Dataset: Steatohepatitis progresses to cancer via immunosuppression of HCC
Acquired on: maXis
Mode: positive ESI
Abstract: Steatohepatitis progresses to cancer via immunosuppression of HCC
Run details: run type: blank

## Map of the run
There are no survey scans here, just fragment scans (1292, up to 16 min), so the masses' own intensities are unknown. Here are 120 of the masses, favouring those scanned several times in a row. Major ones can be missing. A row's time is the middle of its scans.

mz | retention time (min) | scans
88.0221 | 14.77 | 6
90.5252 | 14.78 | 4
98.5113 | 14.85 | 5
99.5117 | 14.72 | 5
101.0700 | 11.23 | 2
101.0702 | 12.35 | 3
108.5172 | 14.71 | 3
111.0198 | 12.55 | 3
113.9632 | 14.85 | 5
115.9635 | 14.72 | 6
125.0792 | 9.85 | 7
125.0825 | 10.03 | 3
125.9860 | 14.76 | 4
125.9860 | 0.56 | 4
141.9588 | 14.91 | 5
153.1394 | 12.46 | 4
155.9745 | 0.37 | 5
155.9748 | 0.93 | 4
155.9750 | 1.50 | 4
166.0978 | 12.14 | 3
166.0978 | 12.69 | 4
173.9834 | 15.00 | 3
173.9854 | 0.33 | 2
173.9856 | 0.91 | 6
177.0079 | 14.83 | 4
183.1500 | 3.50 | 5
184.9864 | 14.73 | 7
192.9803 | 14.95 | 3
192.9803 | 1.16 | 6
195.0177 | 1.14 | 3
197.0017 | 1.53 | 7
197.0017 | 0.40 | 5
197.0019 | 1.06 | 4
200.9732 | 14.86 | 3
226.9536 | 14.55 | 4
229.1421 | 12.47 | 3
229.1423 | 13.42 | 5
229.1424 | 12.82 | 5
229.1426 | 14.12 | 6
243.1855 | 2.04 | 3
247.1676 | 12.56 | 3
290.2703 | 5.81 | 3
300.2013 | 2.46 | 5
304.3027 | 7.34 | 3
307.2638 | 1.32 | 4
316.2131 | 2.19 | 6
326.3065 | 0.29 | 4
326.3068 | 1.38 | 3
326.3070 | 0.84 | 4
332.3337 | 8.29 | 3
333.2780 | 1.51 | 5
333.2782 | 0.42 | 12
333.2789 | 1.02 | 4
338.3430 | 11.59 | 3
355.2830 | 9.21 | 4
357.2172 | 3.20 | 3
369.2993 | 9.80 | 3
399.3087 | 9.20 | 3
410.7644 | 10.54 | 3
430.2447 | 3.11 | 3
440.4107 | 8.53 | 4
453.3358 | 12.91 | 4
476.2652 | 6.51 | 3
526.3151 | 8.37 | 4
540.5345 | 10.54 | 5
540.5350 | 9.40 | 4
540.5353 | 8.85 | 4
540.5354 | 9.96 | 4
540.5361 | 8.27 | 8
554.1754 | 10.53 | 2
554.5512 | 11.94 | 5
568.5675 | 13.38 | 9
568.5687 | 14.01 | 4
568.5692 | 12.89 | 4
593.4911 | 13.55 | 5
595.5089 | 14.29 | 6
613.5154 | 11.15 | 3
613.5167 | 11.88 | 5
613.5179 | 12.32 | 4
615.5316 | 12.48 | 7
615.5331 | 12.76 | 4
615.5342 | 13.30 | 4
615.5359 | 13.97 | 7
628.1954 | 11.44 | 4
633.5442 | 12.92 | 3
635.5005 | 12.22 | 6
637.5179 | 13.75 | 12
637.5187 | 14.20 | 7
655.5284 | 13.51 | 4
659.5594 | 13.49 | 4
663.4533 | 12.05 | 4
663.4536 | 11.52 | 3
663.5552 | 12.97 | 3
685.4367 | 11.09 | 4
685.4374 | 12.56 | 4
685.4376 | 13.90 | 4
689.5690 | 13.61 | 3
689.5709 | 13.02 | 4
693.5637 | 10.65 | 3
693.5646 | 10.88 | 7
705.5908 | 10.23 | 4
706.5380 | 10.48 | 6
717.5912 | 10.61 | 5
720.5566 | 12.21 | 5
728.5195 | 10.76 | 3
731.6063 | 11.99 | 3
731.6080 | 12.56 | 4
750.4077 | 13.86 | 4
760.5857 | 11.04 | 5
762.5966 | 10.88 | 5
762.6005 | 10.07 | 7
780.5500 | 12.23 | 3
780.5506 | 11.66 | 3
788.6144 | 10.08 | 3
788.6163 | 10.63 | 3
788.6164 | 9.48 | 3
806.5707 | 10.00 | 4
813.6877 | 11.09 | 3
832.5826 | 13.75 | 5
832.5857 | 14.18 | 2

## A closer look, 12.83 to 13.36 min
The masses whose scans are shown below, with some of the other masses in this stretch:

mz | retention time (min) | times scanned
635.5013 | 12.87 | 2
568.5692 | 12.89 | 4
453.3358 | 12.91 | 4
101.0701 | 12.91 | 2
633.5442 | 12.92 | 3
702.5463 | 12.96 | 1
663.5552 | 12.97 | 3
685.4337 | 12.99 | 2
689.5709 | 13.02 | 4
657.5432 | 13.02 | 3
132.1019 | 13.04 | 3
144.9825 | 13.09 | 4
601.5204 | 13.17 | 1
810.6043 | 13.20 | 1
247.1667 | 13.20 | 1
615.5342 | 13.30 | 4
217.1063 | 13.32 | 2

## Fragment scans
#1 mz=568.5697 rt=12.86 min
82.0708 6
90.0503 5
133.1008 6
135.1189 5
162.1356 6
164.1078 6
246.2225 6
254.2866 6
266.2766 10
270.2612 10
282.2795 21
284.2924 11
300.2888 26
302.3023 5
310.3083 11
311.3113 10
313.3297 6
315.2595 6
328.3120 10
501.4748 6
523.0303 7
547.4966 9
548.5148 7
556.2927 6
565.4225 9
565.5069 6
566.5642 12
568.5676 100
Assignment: Tentative composition C36H74NO3+. This scan alone may not settle the call.

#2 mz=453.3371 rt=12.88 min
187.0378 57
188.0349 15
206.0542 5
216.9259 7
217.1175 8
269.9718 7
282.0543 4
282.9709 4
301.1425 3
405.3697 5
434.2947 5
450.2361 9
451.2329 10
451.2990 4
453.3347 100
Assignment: Tentative composition C30H45O3+. This scan alone may not settle the call. (p = 0.70).
Peak formulas, by exact mass:
  187.0378 = C11H7O3+
  453.3347 = precursor

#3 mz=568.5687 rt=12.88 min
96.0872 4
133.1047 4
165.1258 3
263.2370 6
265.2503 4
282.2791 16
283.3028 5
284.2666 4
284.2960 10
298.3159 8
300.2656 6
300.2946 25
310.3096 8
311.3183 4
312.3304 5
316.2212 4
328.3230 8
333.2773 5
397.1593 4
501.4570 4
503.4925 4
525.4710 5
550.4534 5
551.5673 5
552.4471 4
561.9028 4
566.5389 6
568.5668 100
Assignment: The ion is C36H74NO3+. This scan alone may not settle the call.

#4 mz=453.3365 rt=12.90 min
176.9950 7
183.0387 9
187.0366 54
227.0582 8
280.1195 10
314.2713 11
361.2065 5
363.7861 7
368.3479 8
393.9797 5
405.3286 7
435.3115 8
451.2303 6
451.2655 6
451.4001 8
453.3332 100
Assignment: Tentative composition C30H45O3+. This scan alone may not settle the call.

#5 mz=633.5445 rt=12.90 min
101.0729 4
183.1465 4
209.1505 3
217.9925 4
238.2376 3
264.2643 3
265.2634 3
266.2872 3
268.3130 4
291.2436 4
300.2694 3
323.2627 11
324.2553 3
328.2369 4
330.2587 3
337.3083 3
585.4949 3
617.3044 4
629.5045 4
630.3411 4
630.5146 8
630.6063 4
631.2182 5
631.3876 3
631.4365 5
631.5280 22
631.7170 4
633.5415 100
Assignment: Tentative composition C40H73O5+.

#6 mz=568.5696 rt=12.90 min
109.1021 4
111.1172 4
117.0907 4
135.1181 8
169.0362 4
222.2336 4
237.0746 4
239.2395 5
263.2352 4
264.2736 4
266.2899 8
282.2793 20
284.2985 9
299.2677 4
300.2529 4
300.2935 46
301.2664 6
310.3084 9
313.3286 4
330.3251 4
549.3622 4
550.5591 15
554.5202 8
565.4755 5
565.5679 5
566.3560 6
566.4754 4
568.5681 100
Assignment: Tentative composition C36H74NO3+.

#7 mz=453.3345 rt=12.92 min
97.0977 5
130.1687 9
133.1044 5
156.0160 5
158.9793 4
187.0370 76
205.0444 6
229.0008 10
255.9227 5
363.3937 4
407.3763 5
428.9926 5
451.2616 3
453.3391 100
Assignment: Tentative composition C30H45O3+. This scan alone may not settle the call. (p = 0.70).
Peak formulas, by exact mass:
  187.0370 = C11H7O3+
  453.3391 = precursor

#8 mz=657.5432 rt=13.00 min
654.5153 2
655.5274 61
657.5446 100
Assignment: The ion is C40H74NaO5+.

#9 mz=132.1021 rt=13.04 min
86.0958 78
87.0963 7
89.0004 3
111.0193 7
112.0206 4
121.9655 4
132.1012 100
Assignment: [M+H]+ of C6H13NO2; a weak lead is Leucine, CC(C)CC(N)C(=O)O or something close to it. This scan alone may not settle the call. (p = 0.67).
Peak formulas, by exact mass:
  86.0958 = C5H12N+
  132.1012 = precursor

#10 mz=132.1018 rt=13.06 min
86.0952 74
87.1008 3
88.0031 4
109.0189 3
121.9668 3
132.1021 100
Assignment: [M+H]+ of C6H13NO2; a weak lead is Leucine, CC(C)CC(N)C(=O)O or something close to it. (p = 0.65). Likely class: Carboxylic acids and derivatives.
Peak formulas, by exact mass:
  86.0952 = C5H12N+
  132.1021 = precursor

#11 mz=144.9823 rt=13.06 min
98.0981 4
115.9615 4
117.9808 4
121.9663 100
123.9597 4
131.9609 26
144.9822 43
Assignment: Likely inorganic or metal-containing ion. (p = 0.80)

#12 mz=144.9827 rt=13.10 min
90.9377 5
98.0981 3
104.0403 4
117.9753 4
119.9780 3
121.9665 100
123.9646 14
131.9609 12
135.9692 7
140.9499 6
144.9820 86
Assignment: Likely inorganic or metal-containing ion. (p = 0.80)

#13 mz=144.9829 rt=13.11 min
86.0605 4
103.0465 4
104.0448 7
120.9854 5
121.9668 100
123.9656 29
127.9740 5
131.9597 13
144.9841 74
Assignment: Tentative composition C5H2N2NaS+. This scan alone may not settle the call. Much of the strong signal is not assigned to this ion.

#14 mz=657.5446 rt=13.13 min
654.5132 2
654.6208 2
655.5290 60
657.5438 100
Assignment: Tentative composition C40H74NaO5+. This scan alone may not settle the call.

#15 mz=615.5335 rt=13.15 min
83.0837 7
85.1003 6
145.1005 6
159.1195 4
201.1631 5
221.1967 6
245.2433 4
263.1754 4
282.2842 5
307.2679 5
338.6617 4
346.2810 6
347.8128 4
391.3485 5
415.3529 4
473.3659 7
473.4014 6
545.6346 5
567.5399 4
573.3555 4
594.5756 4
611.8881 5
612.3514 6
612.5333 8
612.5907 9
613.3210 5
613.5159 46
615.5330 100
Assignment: Tentative composition C38H72NaO4+. This scan alone may not settle the call.

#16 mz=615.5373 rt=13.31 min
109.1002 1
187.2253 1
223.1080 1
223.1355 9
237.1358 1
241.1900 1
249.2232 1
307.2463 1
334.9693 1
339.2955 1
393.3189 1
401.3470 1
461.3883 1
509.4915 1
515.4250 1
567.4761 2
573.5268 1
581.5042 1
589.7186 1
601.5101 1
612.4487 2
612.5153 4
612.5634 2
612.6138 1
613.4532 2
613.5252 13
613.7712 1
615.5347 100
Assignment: Tentative composition C38H72NaO4+. This scan alone may not settle the call.

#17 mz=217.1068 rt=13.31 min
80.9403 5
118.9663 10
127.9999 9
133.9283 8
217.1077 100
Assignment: Likely inorganic or metal-containing ion. This scan alone may not settle the call. (p = 0.74)

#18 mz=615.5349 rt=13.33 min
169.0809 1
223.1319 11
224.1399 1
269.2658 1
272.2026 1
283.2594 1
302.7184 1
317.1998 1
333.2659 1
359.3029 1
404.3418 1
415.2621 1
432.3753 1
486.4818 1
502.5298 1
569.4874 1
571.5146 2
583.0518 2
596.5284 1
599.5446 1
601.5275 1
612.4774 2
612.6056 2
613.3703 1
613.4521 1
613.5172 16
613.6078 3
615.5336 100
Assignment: Tentative composition C38H72NaO4+. This scan alone may not settle the call.

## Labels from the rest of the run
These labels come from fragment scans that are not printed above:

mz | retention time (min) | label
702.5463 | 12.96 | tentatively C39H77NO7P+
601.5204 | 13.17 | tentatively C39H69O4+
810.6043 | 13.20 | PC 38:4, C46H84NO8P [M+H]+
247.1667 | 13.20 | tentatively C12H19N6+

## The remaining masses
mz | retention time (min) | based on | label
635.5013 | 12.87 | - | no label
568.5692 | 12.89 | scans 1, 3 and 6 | tentatively C36H74NO3+
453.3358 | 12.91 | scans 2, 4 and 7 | tentatively C30H45O3+
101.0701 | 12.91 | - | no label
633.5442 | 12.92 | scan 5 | tentatively C40H73O5+
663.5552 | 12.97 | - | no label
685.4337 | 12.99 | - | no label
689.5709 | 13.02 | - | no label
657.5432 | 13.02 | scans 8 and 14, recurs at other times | probably C40H74NaO5+ (perhaps background, or a peak's tail)
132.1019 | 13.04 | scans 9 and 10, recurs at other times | tentatively Leucine or an isomer, C6H13NO2 [M+H]+ (perhaps background, or a peak's tail)
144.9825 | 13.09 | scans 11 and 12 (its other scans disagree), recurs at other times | probably an inorganic or metal-containing ion (perhaps background, or a peak's tail)
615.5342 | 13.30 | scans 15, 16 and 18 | tentatively C38H72NaO4+
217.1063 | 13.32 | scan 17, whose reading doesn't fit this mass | no label